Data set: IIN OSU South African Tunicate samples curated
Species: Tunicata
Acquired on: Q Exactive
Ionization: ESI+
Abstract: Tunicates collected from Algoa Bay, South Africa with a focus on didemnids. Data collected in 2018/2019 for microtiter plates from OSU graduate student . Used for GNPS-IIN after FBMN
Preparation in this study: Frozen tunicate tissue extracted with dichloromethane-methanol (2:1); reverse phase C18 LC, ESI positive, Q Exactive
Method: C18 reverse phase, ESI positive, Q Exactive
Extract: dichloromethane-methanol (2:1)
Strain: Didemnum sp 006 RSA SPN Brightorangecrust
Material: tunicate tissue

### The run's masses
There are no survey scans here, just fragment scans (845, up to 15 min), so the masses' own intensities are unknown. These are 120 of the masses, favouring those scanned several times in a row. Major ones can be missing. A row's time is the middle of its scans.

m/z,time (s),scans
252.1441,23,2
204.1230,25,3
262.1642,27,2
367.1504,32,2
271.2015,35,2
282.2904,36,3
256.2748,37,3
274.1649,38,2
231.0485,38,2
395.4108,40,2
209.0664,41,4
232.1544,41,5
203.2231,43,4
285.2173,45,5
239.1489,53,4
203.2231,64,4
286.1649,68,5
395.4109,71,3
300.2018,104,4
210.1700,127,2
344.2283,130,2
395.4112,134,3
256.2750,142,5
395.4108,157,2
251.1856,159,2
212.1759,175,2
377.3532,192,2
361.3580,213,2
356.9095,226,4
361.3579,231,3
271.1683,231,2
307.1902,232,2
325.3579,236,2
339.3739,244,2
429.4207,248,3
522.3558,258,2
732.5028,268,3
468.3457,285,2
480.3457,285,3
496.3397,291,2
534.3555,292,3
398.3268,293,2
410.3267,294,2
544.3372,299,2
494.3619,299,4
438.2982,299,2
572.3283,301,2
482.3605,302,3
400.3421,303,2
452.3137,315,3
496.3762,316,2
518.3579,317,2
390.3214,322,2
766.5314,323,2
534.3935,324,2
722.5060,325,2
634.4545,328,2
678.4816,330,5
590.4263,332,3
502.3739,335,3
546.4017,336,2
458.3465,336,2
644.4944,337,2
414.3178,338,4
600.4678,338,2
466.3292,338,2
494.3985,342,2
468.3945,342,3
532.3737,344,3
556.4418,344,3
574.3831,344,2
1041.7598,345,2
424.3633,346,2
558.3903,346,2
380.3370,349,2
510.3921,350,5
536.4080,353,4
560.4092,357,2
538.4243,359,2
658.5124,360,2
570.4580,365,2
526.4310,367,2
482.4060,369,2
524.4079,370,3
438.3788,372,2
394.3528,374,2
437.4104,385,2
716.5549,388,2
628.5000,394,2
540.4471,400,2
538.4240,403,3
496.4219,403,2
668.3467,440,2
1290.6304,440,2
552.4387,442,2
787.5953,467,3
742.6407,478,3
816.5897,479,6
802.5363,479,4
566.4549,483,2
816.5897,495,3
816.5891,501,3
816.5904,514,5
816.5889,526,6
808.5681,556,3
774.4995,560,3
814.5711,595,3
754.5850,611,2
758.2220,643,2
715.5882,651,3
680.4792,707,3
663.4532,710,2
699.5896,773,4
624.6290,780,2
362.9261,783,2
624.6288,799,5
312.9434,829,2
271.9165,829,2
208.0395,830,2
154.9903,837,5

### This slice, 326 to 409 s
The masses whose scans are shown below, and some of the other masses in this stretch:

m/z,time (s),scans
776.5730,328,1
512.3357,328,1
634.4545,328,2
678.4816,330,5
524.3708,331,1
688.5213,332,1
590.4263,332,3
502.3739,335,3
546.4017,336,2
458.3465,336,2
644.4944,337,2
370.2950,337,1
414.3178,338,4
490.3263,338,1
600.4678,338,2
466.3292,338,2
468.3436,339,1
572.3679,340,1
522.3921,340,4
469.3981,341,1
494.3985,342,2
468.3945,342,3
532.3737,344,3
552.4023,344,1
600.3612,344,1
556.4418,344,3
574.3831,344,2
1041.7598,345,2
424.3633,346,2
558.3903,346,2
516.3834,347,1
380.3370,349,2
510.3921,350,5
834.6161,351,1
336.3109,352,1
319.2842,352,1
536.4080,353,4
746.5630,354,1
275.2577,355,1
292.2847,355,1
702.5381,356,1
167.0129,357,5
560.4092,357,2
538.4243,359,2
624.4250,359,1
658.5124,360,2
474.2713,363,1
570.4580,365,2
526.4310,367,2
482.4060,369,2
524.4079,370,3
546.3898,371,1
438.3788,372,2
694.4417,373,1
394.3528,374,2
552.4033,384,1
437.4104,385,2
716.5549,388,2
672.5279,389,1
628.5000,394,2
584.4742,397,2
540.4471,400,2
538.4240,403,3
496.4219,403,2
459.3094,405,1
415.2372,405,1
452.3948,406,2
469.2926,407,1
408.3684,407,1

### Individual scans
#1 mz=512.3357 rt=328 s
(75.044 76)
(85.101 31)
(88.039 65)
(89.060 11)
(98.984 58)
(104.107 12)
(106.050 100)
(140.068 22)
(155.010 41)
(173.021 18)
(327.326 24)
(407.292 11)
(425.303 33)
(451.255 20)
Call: Formula candidates: C24H51NO8P+, score 0.51. If right, neutral C24H50NO8P, [M+H]+. If C24H51NO8P+: fragments: 425.303 C21H46O6P+, 407.292 C21H44O5P+, 327.326 C21H43O2+, 173.021 C3H10O6P+, 155.010 C3H8O5P+, 106.050 C3H8NO3+, 104.107 C5H14NO+, 98.984 H4O4P+, 89.060 C4H9O2+, 88.039 C3H6NO2+, 85.101 C6H13+, 75.044 C3H7O2+. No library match.

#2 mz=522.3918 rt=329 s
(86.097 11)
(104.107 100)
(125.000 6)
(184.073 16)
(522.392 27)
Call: [M+H]+ of LPC O-19:1, C27H56NO6P.
Assigned peaks:
- m/z 86.097 C5H12N+
- m/z 104.107 C5H14NO+
- m/z 125.000 C2H6O4P+
- m/z 184.073 C5H15NO4P+
- m/z 522.392 precursor

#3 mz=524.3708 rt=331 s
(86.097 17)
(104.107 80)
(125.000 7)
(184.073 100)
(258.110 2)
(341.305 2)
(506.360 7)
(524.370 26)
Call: lysophosphatidylcholine; LPC 18:0; C26H54NO7P; [M+H]+.
Assigned peaks:
- m/z 86.097 C5H12N+
- m/z 104.107 C5H14NO+
- m/z 125.000 C2H6O4P+
- m/z 184.073 C5H15NO4P+
- m/z 506.360 C26H53NO6P+
- m/z 524.370 precursor

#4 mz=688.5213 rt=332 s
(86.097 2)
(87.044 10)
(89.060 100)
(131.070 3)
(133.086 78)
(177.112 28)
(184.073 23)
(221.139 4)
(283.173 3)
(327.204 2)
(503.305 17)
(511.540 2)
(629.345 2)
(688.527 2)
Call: C34H74NO12+; most likely C34H70O12 as [M+NH4]+. No structure assigned. Likely class: Organooxygen compounds.
Assigned peaks:
- m/z 87.044 C4H7O2+
- m/z 89.060 C4H9O2+
- m/z 133.086 C6H13O3+
- m/z 177.112 C8H17O4+
- m/z 503.305 C22H47O12+
- m/z 688.527 precursor
Candidates for C34H70O12 [M+NH4]+, with the chance of each:
- 0.36 CCCCCCCCCCCCOCCOCCOCCOCCOCCOCCOCCOCCOCCOCCOCCO
- 0.04 CCCCCCCCCCC(C)OCCOCCOCCOCCOCCOCCOCCOCCOCCOCCOCCO (in silico)
- 0.60 other

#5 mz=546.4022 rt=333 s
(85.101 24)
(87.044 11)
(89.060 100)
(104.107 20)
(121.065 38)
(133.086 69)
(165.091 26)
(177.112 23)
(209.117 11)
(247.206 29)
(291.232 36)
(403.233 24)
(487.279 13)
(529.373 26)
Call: Composition C29H56NO8+; not identified further. Likely class: Benzene and substituted derivatives.
Assigned peaks:
- m/z 85.101 C6H13+
- m/z 87.044 C4H7O2+
- m/z 121.065 C8H9O+
- m/z 165.091 C10H13O2+
- m/z 209.117 C12H17O3+
- m/z 247.206 C17H27O+
- m/z 291.232 C19H31O2+
- m/z 403.233 C20H35O8+
- m/z 529.373 C29H53O8+

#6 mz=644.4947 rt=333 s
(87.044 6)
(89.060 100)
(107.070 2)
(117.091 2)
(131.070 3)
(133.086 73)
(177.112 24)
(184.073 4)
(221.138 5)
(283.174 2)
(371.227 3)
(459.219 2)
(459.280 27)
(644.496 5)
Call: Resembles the [M+NH4]+ spectrum of Polidocanol (CCCCCCCCCCCCOCCOCCOCCOCCOCCOCCOCCOCCOCCO, m/z 600.4681); the precursor differs by +C2H4O. So [M+NH4]+ of C32H66O11. The scaffold is a hypothesis.
Assigned peaks:
- m/z 87.044 C4H7O2+
- m/z 89.060 C4H9O2+
- m/z 107.070 C4H11O3+
- m/z 117.091 C6H13O2+
- m/z 131.070 C6H11O3+
- m/z 133.086 C6H13O3+
- m/z 177.112 C8H17O4+
- m/z 221.138 C10H21O5+
- m/z 283.174 C12H27O7+
- m/z 371.227 C16H35O9+
- m/z 459.280 C20H43O11+
- m/z 644.496 precursor

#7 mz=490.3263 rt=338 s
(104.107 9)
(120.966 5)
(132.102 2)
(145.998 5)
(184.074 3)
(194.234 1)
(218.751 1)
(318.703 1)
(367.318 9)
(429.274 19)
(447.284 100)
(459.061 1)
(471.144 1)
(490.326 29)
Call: Probably LPE O-18:0, C23H50NO6P, as [M+Na]+.
Assigned peaks:
- m/z 104.107 C5H14NO+
- m/z 145.998 C2H6NNaO3P+
- m/z 367.318 C21H44NaO3+
- m/z 429.274 C21H43NaO5P+
- m/z 447.284 C21H45NaO6P+
- m/z 490.326 precursor

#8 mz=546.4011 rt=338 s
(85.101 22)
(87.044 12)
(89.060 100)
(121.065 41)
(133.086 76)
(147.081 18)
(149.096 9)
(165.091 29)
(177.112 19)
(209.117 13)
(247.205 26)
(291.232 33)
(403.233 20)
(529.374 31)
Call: Composition C29H56NO8+; not identified further. Likely class: Benzene and substituted derivatives.
Assigned peaks:
- m/z 85.101 C6H13+
- m/z 87.044 C4H7O2+
- m/z 121.065 C8H9O+
- m/z 147.081 C10H11O+
- m/z 149.096 C10H13O+
- m/z 165.091 C10H13O2+
- m/z 209.117 C12H17O3+
- m/z 247.205 C17H27O+
- m/z 291.232 C19H31O2+
- m/z 403.233 C20H35O8+
- m/z 529.374 C29H53O8+

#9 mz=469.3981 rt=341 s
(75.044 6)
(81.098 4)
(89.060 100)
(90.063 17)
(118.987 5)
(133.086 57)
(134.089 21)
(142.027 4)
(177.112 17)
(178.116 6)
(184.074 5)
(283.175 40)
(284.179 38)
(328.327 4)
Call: Low-mass fragments fit 133.086 C6H13O3+, 89.060 C4H9O2+, 75.044 C3H7O2+. Possible markers: 133.086 (polyethylene glycol unit), 89.060 (polyethylene glycol unit). No formula scored well. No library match.

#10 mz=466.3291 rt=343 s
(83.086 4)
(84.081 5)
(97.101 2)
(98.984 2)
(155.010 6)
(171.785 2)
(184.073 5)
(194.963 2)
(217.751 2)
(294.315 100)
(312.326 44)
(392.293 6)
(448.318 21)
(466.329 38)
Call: C23H49NO6P+; most likely C23H48NO6P as [M+H]+. No structure assigned. Likely class: Glycerophospholipids.
Assigned peaks:
- m/z 84.081 C5H10N+
- m/z 155.010 C3H8O5P+
- m/z 184.073 C5H15NO4P+
- m/z 294.315 C20H40N+
- m/z 312.326 C20H42NO+
- m/z 392.293 C20H43NO4P+
- m/z 448.318 C23H47NO5P+
- m/z 466.329 precursor

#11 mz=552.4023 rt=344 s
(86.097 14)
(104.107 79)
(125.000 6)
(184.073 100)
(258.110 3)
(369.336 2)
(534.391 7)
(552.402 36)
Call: Lipid: LPC 20:0 (C28H58NO7P, [M+H]+).
Assigned peaks:
- m/z 86.097 C5H12N+
- m/z 104.107 C5H14NO+
- m/z 125.000 C2H6O4P+
- m/z 184.073 C5H15NO4P+
- m/z 534.391 C28H57NO6P+
- m/z 552.402 precursor

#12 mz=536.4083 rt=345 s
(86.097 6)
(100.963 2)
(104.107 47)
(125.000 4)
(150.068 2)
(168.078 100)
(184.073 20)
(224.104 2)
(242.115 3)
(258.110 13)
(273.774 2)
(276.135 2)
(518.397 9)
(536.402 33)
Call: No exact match. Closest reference: LPC 20:0 ([M+H]+ 552.4024), shifted by -15.9949 (-O). Ion C28H59NO6P+, neutral C28H58NO6P. The scaffold is a hypothesis.
Assigned peaks:
- m/z 86.097 C5H12N+
- m/z 104.107 C5H14NO+
- m/z 125.000 C2H6O4P+
- m/z 168.078 C5H15NO3P+
- m/z 184.073 C5H15NO4P+
- m/z 242.115 C8H21NO5P+
- m/z 258.110 C8H21NO6P+
- m/z 518.397 C28H57NO5P+
- m/z 536.402 precursor

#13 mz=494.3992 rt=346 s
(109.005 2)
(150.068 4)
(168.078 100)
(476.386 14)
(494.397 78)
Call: Ion formula probably C26H57NO5P+.
Assigned peaks:
- m/z 168.078 C5H15NO3P+
- m/z 476.386 C26H55NO4P+
- m/z 494.397 precursor

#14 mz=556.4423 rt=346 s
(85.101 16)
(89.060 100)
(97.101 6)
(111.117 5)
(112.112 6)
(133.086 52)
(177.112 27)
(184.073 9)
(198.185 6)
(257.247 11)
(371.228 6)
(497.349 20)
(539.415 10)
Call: Composition C28H62NO9+; not identified further. Likely class: Organooxygen compounds.
Assigned peaks:
- m/z 85.101 C6H13+
- m/z 89.060 C4H9O2+
- m/z 97.101 C7H13+
- m/z 111.117 C8H15+
- m/z 133.086 C6H13O3+
- m/z 177.112 C8H17O4+
- m/z 198.185 C12H24NO+
- m/z 257.247 C16H33O2+
- m/z 371.228 C16H35O9+
- m/z 539.415 C28H59O9+

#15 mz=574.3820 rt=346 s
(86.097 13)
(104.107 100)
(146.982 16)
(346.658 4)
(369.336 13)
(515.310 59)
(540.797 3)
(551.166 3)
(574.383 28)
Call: Comes out with scan 11, and together they fit one molecule, C28H58NO7P, as [M+H]+ there and [M+Na]+ here. That would make the ion C28H58NNaO7P+.
Assigned peaks:
- m/z 86.097 C5H12N+
- m/z 104.107 C5H14NO+
- m/z 146.982 C2H5NaO4P+
- m/z 369.336 C23H45O3+
- m/z 515.310 C25H49NaO7P+
- m/z 574.383 precursor

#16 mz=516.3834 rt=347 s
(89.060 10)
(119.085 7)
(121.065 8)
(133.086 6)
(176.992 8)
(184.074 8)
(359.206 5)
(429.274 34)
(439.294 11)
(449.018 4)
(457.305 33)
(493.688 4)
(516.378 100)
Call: Low-mass fragments fit 133.086 C6H13O3+, 121.065 C8H9O+, 119.085 C9H11+, 89.060 C4H9O2+. Possible markers: 133.086 (polyethylene glycol unit), 89.060 (polyethylene glycol unit). No formula scored well. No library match.

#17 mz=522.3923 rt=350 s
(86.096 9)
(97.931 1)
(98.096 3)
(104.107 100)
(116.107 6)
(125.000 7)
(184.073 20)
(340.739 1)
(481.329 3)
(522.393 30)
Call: [M+H]+ of LPC O-19:1, C27H56NO6P.
Assigned peaks:
- m/z 86.096 C5H12N+
- m/z 104.107 C5H14NO+
- m/z 116.107 C6H14NO+
- m/z 125.000 C2H6O4P+
- m/z 184.073 C5H15NO4P+
- m/z 522.393 precursor

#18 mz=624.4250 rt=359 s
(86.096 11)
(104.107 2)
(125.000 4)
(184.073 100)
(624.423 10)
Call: Tentatively the lipid PC 23:0;O (C31H62NO9P, [M+H]+). Another ion of the same compound would help confirm this.
Assigned peaks:
- m/z 86.096 C5H12N+
- m/z 125.000 C2H6O4P+
- m/z 184.073 C5H15NO4P+
- m/z 624.423 precursor

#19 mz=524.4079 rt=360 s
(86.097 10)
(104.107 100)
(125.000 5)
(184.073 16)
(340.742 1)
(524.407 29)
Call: Composition C27H59NO6P+; not identified further. Likely class: Glycerophospholipids.
Assigned peaks:
- m/z 86.097 C5H12N+
- m/z 104.107 C5H14NO+
- m/z 125.000 C2H6O4P+
- m/z 184.073 C5H15NO4P+
- m/z 524.407 precursor

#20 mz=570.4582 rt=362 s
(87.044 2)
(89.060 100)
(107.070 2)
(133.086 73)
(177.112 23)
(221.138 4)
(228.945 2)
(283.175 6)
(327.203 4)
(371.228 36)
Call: C29H64NO9+; most likely C29H60O9 as [M+NH4]+. No structure assigned. Likely class: Organooxygen compounds.
Assigned peaks:
- m/z 89.060 C4H9O2+
- m/z 133.086 C6H13O3+
- m/z 177.112 C8H17O4+
- m/z 283.175 C12H27O7+
- m/z 327.203 C14H31O8+
- m/z 371.228 C16H35O9+
Candidates for C29H60O9 [M+NH4]+, with the chance of each:
- 0.26 CCCCCCCCCCCC(C)OCCOCCOCCOCCOCCOCCOCCOCCO
- 0.14 CCCCCCCCCCCCCOCCOCCOCCOCCOCCOCCOCCOCCO
- 0.04 CCCCCCCCCCC(CC)OCCOCCOCCOCCOCCOCCOCCOCCO (in silico)
- 0.03 CCCCCCC(CCCCCC)OCCOCCOCCOCCOCCOCCOCCOCCO (in silico)
- 0.53 other

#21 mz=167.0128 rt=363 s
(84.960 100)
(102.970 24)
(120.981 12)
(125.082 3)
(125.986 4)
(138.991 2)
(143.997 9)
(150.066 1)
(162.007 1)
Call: Reads as inorganic or metal-containing ion.

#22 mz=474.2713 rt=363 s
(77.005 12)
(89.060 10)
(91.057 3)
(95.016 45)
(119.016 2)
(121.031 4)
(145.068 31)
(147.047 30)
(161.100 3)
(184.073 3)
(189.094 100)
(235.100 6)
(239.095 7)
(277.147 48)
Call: Low-mass fragments fit 89.060 C4H9O2+. Formula candidates: C24H44NO4S2+, score 0.12. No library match.

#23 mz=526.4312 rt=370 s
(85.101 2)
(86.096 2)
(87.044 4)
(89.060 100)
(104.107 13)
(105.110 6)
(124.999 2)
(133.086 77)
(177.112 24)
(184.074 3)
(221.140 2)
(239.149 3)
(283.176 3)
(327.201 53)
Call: C27H60NO8+; most likely C27H56O8 as [M+NH4]+. No structure assigned. Likely class: Organooxygen compounds.
Assigned peaks:
- m/z 87.044 C4H7O2+
- m/z 327.201 C14H31O8+
Candidates for C27H56O8 [M+NH4]+, with the chance of each:
- 0.19 CCCCCCCCCCCCCOCCOCCOCCOCCOCCOCCOCCO
- 0.10 CCCCCCCCCCCC(C)OCCOCCOCCOCCOCCOCCOCCO (in silico)
- 0.71 other

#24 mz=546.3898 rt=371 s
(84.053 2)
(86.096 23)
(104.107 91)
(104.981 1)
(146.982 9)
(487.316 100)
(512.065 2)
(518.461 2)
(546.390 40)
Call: Tentatively Edelfosine, CCCCCCCCCCCCCCCCCCOCC(COP(=O)([O-])OCC[N+](C)(C)C)OC or a related isomer (C27H58NO6P, [M+Na]+). Likely class: Glycerophospholipids.
Assigned peaks:
- m/z 86.096 C5H12N+
- m/z 104.107 C5H14NO+
- m/z 146.982 C2H5NaO4P+
- m/z 487.316 C24H49NaO6P+
- m/z 546.390 precursor

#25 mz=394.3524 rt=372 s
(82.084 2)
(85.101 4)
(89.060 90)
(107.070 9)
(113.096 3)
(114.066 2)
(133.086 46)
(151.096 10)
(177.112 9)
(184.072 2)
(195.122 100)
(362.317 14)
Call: C21H48NO5+; most likely C21H44O5 as [M+NH4]+. No structure assigned. Likely class: Organooxygen compounds.
Assigned peaks:
- m/z 107.070 C4H11O3+
- m/z 151.096 C6H15O4+
- m/z 195.122 C8H19O5+
Candidates for C21H44O5 [M+NH4]+, with the chance of each:
- 0.13 2-[2-[2-(2-tridecoxyethoxy)ethoxy]ethoxy]ethanol, CCCCCCCCCCCCCOCCOCCOCCOCCO
- 0.06 2-[2-[2-(2-tridecan-7-yloxyethoxy)ethoxy]ethoxy]ethanol, CCCCCCC(CCCCCC)OCCOCCOCCOCCO
- 0.04 CCCCCCCCCCCC(C)OCCOCCOCCOCCO (in silico)
- 0.77 other

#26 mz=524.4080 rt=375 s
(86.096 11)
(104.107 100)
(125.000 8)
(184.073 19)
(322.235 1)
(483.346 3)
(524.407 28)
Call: Appears at about the same time as scan 24, and the two masses fit one molecule, C27H58NO6P, as [M+Na]+ there and [M+H]+ here. The ion is then C27H59NO6P+.
Assigned peaks:
- m/z 86.096 C5H12N+
- m/z 104.107 C5H14NO+
- m/z 125.000 C2H6O4P+
- m/z 184.073 C5H15NO4P+
- m/z 524.407 precursor

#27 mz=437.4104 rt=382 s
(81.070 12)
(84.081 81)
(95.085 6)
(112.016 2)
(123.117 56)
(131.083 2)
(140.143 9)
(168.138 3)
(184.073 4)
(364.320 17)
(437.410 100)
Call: C27H53N2O2+; most likely C27H52N2O2 as [M+H]+. No structure assigned.
Assigned peaks:
- m/z 81.070 C6H9+
- m/z 84.081 C5H10N+
- m/z 95.085 C7H11+
- m/z 123.117 C9H15+
- m/z 140.143 C9H18N+
- m/z 364.320 C23H42NO2+
- m/z 437.410 precursor
Candidates for C27H52N2O2 [M+H]+, with the chance of each:
- 0.13 CCCCCCCCCCCCCCCCC(=O)C(=O)NC1CC(C)(C)NC(C)(C)C1 (in silico)
- 0.07 CCCCCCC(O)CC=CCCCCCCCC(=O)NC1CC(C)(C)NC(C)(C)C1 (in silico)
- 0.80 other

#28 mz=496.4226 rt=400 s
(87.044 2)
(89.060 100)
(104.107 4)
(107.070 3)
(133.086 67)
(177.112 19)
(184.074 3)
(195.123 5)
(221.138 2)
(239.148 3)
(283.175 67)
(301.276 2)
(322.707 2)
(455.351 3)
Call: C26H58NO7+; most likely C26H54O7 as [M+NH4]+. No structure assigned. Likely class: Organooxygen compounds.
Assigned peaks:
- m/z 195.123 C8H19O5+
- m/z 283.175 C12H27O7+

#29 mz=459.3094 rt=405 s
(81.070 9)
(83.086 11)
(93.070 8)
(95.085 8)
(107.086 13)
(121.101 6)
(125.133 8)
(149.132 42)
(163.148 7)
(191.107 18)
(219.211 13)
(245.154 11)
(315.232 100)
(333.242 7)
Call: Tentatively Chaxine B, CC(C)C(C)C=CC(C)C1CCC2C(=CC(=O)OC3(C)CCC(O)CC3=O)C(=O)CCC21C or a related isomer (C28H42O5, [M+H]+). Likely class: Prenol lipids.
Assigned peaks:
- m/z 81.070 C6H9+
- m/z 83.086 C6H11+
- m/z 93.070 C7H9+
- m/z 95.085 C7H11+
- m/z 107.086 C8H11+
- m/z 121.101 C9H13+
- m/z 125.133 C9H17+
- m/z 149.132 C11H17+
- m/z 163.148 C12H19+
- m/z 191.107 C12H15O2+
- m/z 219.211 C16H27+
- m/z 245.154 C16H21O2+
- m/z 315.232 C21H31O2+
- m/z 333.242 C21H33O3+
Candidates for C28H42O5 [M+H]+, with the chance of each:
- 0.41 Chaxine B, CC(C)C(C)C=CC(C)C1CCC2C(=CC(=O)OC3(C)CCC(O)CC3=O)C(=O)CCC21C
- 0.16 CC(C)C(C)C=CC(C)C1CCC2C(=CC(=O)OC3CCC(C)(O)C(=O)C3)C(=O)CCC21C
- 0.43 other

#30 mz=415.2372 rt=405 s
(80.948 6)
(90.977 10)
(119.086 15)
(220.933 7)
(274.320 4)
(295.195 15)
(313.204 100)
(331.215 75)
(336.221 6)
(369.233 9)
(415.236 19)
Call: Low-mass fragments fit 119.086 C9H11+. Formula candidates: C19H35N4O4S+, score 0.21. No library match.

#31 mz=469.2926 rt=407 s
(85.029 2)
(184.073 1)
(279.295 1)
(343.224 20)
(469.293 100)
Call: Ion formula probably C27H42NaO5+. Another ion of the same compound would help confirm this.
Assigned peaks:
- m/z 85.029 C4H5O2+
- m/z 343.224 C20H32NaO3+
- m/z 469.293 precursor

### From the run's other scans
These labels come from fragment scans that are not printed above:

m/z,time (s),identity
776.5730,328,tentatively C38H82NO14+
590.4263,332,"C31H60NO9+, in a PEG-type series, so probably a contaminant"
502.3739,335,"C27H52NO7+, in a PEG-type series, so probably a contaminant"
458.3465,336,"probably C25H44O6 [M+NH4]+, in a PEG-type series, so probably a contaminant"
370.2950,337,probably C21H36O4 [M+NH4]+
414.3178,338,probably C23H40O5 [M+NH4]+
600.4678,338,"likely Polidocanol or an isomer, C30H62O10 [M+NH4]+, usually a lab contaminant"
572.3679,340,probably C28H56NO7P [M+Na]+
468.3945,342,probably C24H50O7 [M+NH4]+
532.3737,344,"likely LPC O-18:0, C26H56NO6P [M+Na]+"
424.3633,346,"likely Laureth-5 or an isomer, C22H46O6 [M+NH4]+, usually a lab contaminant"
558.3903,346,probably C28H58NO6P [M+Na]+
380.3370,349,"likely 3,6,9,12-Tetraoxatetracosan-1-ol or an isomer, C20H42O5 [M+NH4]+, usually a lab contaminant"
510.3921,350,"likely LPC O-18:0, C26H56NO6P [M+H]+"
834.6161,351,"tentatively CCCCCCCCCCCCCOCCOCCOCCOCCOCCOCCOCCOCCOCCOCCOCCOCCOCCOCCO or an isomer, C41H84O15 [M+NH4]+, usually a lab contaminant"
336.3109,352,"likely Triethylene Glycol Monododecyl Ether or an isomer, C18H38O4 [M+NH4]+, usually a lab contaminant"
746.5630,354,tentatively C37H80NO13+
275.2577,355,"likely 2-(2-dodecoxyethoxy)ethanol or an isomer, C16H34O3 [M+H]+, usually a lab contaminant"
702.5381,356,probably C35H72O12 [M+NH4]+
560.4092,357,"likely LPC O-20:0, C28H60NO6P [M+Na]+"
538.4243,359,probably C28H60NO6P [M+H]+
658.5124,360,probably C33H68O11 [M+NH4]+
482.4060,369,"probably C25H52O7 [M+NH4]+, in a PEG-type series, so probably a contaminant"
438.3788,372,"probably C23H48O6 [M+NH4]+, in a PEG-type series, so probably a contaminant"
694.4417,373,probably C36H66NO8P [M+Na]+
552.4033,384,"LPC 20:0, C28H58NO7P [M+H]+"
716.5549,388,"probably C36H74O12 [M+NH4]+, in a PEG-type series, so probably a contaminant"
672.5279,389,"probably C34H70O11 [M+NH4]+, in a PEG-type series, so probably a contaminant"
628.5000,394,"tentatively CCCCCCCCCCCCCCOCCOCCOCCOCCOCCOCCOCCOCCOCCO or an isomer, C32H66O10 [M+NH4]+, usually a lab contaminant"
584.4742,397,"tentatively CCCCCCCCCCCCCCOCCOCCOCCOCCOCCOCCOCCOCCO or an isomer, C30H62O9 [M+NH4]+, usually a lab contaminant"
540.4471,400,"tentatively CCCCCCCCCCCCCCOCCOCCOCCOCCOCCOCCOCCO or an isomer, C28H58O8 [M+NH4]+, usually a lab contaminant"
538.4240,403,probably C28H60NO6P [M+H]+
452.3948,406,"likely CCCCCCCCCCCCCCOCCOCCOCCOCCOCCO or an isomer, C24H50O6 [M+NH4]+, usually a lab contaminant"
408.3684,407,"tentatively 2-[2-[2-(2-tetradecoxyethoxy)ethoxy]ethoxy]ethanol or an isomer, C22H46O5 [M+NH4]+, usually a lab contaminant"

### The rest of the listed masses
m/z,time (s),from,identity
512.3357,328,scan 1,unlabelled
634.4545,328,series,"likely an ethoxylated polymer, one of a series with steps of C2H4O"
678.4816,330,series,"likely an ethoxylated polymer, one of a series with steps of C2H4O"
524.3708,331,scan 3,"LPC 18:0, C26H54NO7P [M+H]+"
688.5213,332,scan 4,probably C34H70O12 [M+NH4]+
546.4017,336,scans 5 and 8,"C29H56NO8+, in a PEG-type series, so probably a contaminant"
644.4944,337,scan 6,probably C32H66O11 [M+NH4]+
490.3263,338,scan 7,"likely LPE O-18:0, C23H50NO6P [M+Na]+"
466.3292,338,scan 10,probably C23H48NO6P [M+H]+
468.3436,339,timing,probably [M+H]+ of the molecule that gives 490.3263 (likely LPE O-18:0)
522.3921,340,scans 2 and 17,"LPC O-19:1, C27H56NO6P [M+H]+"
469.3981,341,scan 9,unlabelled
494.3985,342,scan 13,tentatively C26H57NO5P+
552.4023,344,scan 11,"LPC 20:0, C28H58NO7P [M+H]+"
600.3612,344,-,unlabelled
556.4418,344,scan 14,C28H62NO9+
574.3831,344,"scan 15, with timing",probably [M+Na]+ of the molecule that gives 552.4023 (LPC 20:0)
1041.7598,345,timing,probably [2M+Na]+ of the molecule that gives 532.3737 (likely LPC O-18:0)
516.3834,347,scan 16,unlabelled
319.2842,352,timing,"probably [M+H]+ of the molecule that gives 336.3109 (likely Triethylene Glycol Monododecyl Ether or an isomer), usually a lab contaminant"
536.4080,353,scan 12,probably C28H58NO6P [M+H]+
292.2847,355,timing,"probably [M+NH4]+ of the molecule that gives 275.2577 (likely 2-(2-dodecoxyethoxy)ethanol or an isomer), usually a lab contaminant"
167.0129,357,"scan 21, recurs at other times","probably an inorganic or metal-containing ion (perhaps background, or a peak's tail)"
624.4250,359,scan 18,"tentatively PC 23:0;O, C31H62NO9P [M+H]+"
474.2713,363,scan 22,unlabelled
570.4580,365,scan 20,"probably C29H60O9 [M+NH4]+, in a PEG-type series, so probably a contaminant"
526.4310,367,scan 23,"probably C27H56O8 [M+NH4]+, in a PEG-type series, so probably a contaminant"
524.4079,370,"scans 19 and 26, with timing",probably [M+H]+ of the molecule that gives 546.3898 (tentatively Edelfosine or an isomer)
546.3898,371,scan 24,"tentatively Edelfosine or an isomer, C27H58NO6P [M+Na]+"
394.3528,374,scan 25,"probably C21H44O5 [M+NH4]+, in a PEG-type series, so probably a contaminant"
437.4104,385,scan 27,probably C27H52N2O2 [M+H]+
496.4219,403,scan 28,"probably C26H54O7 [M+NH4]+, in a PEG-type series, so probably a contaminant"
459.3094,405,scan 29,"tentatively Chaxine B or an isomer, C28H42O5 [M+H]+"
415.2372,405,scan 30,unlabelled
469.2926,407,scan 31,tentatively C27H42NaO5+

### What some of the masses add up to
- At 338 s, 2 masses probably come from one molecule, likely LPE O-18:0 (C23H50NO6P): 490.3263 [M+Na]+ and 468.3436 [M+H]+.
- At 344 s, 2 masses probably come from one molecule, likely LPC O-18:0 (C26H56NO6P): 532.3737 [M+Na]+ and 1041.7598 [2M+Na]+.
- At 344 s, 2 masses probably come from one molecule, LPC 20:0 (C28H58NO7P): 552.4023 [M+H]+ and 574.3831 [M+Na]+.
- At 352 s, 2 masses probably come from one molecule, likely Triethylene Glycol Monododecyl Ether or an isomer (C18H38O4), usually a lab contaminant: 336.3109 [M+NH4]+ and 319.2842 [M+H]+.
- At 355 s, 2 masses probably come from one molecule, likely 2-(2-dodecoxyethoxy)ethanol or an isomer (C16H34O3), usually a lab contaminant: 275.2577 [M+H]+ and 292.2847 [M+NH4]+.
- At 371 s, 2 masses probably come from one molecule, tentatively Edelfosine or an isomer (C27H58NO6P): 546.3898 [M+Na]+ and 524.4079 [M+H]+.